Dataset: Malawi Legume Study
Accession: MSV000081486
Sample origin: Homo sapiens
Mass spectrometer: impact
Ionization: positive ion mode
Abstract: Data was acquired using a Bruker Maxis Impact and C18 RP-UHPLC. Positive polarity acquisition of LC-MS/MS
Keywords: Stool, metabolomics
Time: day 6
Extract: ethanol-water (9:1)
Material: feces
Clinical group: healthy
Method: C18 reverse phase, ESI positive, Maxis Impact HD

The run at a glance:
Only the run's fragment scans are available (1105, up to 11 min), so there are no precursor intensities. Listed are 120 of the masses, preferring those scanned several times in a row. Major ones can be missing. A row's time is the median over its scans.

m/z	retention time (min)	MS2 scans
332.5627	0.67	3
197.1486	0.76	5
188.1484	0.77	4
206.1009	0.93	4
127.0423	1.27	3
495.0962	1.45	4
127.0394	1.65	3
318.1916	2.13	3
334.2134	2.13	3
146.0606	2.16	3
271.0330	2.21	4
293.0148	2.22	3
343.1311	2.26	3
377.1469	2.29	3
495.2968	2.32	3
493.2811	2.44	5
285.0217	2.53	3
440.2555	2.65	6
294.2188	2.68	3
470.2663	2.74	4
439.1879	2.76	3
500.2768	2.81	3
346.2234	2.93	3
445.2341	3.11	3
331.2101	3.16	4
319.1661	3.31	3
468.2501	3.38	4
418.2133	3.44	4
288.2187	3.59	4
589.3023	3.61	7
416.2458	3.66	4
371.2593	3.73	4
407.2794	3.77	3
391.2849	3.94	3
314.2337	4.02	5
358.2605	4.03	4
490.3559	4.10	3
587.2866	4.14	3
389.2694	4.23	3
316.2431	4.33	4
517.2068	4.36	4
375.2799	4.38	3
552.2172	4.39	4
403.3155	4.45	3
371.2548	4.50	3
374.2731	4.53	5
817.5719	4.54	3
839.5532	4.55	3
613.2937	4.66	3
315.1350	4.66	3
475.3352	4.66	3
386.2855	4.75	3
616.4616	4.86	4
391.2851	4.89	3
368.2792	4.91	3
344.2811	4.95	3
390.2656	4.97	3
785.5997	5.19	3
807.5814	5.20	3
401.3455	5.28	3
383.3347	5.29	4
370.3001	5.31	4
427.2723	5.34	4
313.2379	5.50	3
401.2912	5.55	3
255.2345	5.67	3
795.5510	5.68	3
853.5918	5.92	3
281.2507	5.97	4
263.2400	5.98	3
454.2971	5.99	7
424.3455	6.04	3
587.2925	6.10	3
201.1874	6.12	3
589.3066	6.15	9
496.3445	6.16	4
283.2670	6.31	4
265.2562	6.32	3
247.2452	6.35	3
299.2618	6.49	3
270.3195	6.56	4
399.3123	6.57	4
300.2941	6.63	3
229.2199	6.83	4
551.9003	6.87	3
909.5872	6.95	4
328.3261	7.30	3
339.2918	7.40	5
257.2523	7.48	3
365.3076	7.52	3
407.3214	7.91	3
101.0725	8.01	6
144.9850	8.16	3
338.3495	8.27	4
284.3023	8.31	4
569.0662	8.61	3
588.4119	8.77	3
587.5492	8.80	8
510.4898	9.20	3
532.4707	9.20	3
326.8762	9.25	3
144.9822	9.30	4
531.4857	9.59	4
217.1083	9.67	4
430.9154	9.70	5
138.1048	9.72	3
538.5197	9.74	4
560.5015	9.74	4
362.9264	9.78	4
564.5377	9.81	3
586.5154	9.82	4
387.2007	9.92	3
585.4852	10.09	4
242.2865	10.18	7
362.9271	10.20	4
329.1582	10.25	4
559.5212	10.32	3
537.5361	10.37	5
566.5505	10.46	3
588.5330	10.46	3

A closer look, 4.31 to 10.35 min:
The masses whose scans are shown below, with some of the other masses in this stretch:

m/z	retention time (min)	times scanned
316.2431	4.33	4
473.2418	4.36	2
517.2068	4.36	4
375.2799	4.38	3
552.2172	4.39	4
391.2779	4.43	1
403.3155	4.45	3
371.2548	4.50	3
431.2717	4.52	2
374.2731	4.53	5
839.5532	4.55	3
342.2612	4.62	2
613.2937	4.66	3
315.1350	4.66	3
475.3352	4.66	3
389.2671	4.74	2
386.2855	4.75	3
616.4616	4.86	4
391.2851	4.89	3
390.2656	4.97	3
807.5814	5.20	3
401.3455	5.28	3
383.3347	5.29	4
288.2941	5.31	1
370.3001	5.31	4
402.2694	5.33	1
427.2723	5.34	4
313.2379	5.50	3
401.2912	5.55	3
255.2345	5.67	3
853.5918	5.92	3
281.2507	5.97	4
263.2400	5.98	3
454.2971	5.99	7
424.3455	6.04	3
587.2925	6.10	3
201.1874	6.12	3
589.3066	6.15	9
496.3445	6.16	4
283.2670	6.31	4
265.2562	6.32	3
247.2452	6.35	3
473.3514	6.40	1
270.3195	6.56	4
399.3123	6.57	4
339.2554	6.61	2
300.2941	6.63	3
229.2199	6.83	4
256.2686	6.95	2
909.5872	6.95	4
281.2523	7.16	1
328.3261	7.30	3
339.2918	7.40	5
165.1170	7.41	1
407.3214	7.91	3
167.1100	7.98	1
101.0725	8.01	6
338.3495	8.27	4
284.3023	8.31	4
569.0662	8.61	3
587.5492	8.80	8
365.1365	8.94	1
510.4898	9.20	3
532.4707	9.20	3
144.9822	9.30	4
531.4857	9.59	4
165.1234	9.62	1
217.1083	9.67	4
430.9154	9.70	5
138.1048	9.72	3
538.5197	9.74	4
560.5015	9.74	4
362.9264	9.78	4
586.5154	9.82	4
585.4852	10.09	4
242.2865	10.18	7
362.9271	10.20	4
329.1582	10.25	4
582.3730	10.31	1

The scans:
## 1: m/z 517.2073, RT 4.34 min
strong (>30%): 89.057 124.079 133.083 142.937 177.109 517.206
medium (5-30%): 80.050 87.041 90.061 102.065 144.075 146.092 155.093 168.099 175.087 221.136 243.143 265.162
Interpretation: Small ions: 146.092 C5H12N3O2+, 102.065 C3H8N3O+, 80.050 C5H6N+.

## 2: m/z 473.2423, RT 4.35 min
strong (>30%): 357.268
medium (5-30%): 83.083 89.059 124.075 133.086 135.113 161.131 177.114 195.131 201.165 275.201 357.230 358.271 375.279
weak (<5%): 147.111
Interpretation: Best ion formula, uncertain: C21H37N4O6S+. The call may need more than this one scan. Confidence 0.66.
Assigned peaks: 357.268 = C18H37N4OS+; 275.201 = C18H27O2+; 201.165 = C15H21+; 135.113 = C5H15N2O2+; 124.075 = C7H10NO+

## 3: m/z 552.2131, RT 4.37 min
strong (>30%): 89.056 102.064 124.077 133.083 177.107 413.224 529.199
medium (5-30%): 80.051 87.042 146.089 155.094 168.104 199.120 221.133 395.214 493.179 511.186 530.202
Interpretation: Small ions: 124.077 C7H10NO+, 80.051 C5H6N+.

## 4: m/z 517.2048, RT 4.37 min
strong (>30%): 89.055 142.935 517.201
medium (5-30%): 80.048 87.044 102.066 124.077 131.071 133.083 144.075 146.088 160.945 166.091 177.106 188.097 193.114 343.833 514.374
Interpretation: Small ions: 102.066 C3H8N3O+, 87.044 C4H7O2+.

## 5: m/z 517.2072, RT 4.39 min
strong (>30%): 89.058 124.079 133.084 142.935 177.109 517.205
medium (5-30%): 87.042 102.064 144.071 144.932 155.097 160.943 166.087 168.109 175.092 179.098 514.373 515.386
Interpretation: Best ion formula, uncertain: C26H30N4NaO6+.

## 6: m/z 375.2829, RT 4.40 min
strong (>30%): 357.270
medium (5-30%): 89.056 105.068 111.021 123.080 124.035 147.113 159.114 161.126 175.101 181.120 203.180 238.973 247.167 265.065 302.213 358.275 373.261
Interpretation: Losses from the precursor: H2O to 357.270.

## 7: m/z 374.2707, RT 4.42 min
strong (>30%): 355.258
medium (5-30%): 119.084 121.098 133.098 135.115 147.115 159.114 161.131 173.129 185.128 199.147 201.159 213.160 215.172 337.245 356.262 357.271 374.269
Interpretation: Composition C23H36NO3+; not identified further. A better scan would help confirm this. Some main peaks are unassigned, so the spectrum may be mixed.

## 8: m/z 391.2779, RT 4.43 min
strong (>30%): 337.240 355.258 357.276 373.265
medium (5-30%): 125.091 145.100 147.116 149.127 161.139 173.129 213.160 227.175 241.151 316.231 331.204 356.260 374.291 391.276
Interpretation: Losses from the precursor: H2O to 373.265, 2 H2O to 355.258. Small ions: 161.139 C6H17N4O+.

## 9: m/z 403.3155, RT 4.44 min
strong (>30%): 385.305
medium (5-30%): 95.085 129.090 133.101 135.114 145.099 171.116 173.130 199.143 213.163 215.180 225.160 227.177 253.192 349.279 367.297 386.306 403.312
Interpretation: Best ion formula, uncertain: C21H43N2O5+. A better scan would help confirm this. Confidence 0.71.
Assigned peaks: 385.305 = C21H41N2O4+ (H2O lost); 367.297 = C21H39N2O3+ (2 H2O lost); 227.177 = C12H23N2O2+; 215.180 = C16H23+; 213.163 = C16H21+; 199.143 = C10H19N2O2+; 173.130 = C8H17N2O2+; 171.116 = C13H15+; 135.114 = C5H15N2O2+; 133.101 = C10H13+; 129.090 = C7H13O2+; 95.085 = C7H11+

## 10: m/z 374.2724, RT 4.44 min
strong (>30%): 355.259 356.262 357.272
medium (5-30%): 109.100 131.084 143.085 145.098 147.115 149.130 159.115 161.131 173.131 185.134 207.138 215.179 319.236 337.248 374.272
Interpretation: Best ion formula, uncertain: C23H36NO3+. A better scan would help confirm this.

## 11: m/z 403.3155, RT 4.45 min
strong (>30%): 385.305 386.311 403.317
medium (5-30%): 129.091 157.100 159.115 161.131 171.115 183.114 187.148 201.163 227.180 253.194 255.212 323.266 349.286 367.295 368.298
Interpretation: Best ion formula, uncertain: C21H43N2O5+. A better scan would help confirm this. Confidence 0.71.
Assigned peaks: 403.317 = C21H43N2O5+ precursor; 385.305 = C21H41N2O4+ (H2O lost); 367.295 = C21H39N2O3+ (2 H2O lost); 349.286 = C21H37N2O2+ (3 H2O lost); 255.212 = C19H27+; 201.163 = C15H21+; 187.148 = C14H19+; 183.114 = C9H15N2O2+; 161.131 = C12H17+; 157.100 = C12H13+; 129.091 = C7H13O2+

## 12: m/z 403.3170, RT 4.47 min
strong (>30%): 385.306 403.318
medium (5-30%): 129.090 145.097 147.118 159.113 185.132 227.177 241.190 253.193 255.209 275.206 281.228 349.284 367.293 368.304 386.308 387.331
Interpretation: Ranked ion formulas (unconfirmed): C21H43N2O5+ 0.75. Top candidate: [M+H]+ of C21H42N2O5. Assuming C21H43N2O5+: fragments: 385.306 C21H41N2O4+, 367.293 C21H39N2O3+, 349.284 C21H37N2O2+, 255.209 C14H27N2O2+, 241.190 C13H25N2O2+, 227.177 C12H23N2O2+, 185.132 C14H17+, 159.113 C7H15N2O2+, 147.118 C11H15+, 145.097 C6H13N2O2+, 129.090 C7H13O2+. Losses from the precursor: H2O to 385.306.

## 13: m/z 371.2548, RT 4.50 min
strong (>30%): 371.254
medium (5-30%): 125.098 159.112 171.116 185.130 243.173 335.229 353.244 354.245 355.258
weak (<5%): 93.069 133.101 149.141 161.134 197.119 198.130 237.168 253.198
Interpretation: Best ion formula, uncertain: C19H35N2O5+. A better scan would help confirm this.

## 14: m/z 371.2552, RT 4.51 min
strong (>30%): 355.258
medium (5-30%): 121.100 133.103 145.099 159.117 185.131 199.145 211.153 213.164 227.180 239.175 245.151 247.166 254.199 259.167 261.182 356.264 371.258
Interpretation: Best ion formula, uncertain: C24H35O3+. A better scan would help confirm this. Some main peaks are unassigned, so the spectrum may be mixed.

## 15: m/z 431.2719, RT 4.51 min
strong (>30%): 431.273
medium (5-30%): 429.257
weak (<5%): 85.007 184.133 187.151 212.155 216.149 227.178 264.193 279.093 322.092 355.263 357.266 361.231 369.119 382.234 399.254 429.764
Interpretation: Unassigned.

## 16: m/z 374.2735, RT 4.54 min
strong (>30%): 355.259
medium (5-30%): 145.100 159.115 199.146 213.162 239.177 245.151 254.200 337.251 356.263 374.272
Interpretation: No confident match or formula.

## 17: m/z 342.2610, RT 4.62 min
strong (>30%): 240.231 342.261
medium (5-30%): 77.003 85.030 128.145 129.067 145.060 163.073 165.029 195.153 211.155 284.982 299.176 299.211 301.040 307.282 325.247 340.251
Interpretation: Small ions: 85.030 C4H5O2+.

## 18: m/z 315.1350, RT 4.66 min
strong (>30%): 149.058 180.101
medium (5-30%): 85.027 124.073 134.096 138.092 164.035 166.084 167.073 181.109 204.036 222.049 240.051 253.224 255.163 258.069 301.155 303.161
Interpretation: Best ion formula, uncertain: C17H19N2O4+.

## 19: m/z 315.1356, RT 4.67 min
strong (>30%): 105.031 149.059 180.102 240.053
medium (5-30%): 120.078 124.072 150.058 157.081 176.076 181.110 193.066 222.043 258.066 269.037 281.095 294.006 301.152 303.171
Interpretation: Likely formula C17H18N2O4 ([M+H]+, ion C17H19N2O4+). A better scan would help confirm this. Confidence 0.75.
Assigned peaks: 193.066 = C14H9O+; 180.102 = C10H14NO2+; 149.059 = C9H9O2+

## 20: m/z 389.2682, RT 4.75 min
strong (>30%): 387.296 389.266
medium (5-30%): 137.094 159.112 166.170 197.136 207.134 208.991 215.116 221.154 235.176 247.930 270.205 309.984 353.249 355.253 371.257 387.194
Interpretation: Best ion formula, uncertain: C24H37O4+.

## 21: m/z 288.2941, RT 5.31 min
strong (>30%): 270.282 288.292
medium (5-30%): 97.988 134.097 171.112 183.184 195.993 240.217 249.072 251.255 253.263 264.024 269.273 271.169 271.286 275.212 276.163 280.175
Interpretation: Losses from the precursor: H2O to 270.282.

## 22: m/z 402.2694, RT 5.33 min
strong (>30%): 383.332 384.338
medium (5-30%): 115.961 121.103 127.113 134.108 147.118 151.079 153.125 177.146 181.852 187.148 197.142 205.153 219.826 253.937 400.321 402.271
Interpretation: Small ions: 147.118 C11H15+, 127.113 C8H15O+.

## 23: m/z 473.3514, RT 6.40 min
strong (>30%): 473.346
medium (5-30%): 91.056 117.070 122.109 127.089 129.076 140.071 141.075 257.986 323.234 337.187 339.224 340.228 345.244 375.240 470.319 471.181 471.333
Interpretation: Small ions: 140.071 C7H10NO2+, 117.070 C9H9+.

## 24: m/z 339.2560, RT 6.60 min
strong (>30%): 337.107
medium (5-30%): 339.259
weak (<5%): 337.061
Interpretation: Best ion formula, uncertain: C20H35O4+. A better scan would help confirm this. Some main peaks are unassigned, so the spectrum may be mixed.

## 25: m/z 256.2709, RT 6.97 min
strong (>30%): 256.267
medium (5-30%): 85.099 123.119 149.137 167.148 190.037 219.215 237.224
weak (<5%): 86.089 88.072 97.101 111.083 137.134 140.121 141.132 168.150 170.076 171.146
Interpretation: Not annotated.

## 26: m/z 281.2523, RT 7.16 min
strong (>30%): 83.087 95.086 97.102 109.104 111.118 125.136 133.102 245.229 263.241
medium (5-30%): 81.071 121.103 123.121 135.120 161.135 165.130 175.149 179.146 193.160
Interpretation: Losses from the precursor: H2O to 263.241, 2 H2O to 245.229.

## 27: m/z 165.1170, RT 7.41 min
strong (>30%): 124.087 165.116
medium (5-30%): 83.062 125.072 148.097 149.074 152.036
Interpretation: No confident match or formula.

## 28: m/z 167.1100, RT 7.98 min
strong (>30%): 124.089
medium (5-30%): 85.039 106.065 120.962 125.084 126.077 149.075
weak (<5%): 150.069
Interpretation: No annotation.

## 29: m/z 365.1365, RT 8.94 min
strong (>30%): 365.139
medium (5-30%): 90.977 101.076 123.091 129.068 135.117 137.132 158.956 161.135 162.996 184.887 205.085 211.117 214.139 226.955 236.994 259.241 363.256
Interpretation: Small ions: 137.132 C10H17+, 135.117 C10H15+.

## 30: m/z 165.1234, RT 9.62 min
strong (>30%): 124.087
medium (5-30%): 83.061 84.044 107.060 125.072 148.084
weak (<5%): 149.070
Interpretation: Unknown.

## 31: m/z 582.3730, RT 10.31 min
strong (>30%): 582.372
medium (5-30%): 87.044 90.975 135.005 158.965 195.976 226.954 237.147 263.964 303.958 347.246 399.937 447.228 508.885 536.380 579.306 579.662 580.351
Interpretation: Small ions: 87.044 C4H7O2+.

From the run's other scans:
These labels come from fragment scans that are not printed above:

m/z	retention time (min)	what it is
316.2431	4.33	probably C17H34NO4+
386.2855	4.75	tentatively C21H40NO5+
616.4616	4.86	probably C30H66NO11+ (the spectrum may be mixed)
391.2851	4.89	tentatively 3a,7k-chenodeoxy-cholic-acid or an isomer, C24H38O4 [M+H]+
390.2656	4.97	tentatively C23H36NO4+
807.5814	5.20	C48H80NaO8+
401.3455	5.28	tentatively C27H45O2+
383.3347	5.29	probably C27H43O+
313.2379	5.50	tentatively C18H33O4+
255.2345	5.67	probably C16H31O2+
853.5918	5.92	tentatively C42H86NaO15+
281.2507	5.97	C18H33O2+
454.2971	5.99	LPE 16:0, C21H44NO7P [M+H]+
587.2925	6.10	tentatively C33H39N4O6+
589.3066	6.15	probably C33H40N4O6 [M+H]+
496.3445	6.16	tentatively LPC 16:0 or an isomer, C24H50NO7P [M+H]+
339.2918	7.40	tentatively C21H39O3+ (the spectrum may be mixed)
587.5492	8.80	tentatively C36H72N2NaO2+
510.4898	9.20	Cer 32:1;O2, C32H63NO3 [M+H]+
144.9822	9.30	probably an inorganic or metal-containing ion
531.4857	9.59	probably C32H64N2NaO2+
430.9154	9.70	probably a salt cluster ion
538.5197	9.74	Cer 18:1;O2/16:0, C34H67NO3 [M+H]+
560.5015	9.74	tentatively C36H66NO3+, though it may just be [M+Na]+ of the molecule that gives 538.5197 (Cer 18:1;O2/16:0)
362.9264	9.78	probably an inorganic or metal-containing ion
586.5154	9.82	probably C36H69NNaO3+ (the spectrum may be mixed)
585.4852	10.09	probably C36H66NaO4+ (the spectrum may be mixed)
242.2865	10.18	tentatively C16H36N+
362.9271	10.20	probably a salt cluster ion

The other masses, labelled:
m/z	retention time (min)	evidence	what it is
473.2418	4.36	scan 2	tentatively C21H37N4O6S+
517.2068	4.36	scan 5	tentatively C26H30N4NaO6+
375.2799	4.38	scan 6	unknown
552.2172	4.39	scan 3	unknown
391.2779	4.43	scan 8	unknown
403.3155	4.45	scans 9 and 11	tentatively C21H43N2O5+
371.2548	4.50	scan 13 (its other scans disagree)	tentatively C19H35N2O5+
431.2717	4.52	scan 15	unknown
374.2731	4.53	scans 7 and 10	probably C23H36NO3+ (the spectrum may be mixed)
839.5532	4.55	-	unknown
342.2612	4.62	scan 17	unknown
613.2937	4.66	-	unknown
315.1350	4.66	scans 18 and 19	probably C17H18N2O4 [M+H]+
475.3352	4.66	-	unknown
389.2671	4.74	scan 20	tentatively C24H37O4+
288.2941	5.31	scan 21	unknown
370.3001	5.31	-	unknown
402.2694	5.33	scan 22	unknown
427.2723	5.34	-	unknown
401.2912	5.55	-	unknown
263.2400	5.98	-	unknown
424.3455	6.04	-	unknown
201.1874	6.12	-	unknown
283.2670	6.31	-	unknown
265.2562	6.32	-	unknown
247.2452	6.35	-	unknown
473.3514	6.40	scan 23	unknown
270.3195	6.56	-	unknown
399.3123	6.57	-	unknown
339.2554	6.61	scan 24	tentatively C20H35O4+ (the spectrum may be mixed)
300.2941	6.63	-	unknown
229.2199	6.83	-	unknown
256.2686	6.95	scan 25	unknown
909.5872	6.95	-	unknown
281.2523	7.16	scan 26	unknown
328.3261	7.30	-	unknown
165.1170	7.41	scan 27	unknown
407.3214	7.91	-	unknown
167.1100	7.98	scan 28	unknown
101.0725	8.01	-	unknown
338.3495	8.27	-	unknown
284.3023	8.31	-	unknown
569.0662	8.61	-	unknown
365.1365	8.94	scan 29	unknown
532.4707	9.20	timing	probably [M+Na]+ of the molecule that gives 510.4898 (Cer 32:1;O2)
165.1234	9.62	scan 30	unknown
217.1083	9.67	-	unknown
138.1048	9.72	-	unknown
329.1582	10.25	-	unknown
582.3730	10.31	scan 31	unknown

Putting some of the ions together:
- At 9.20 min, 2 masses probably come from one molecule, Cer 32:1;O2 (C32H63NO3): 510.4898 [M+H]+ and 532.4707 [M+Na]+.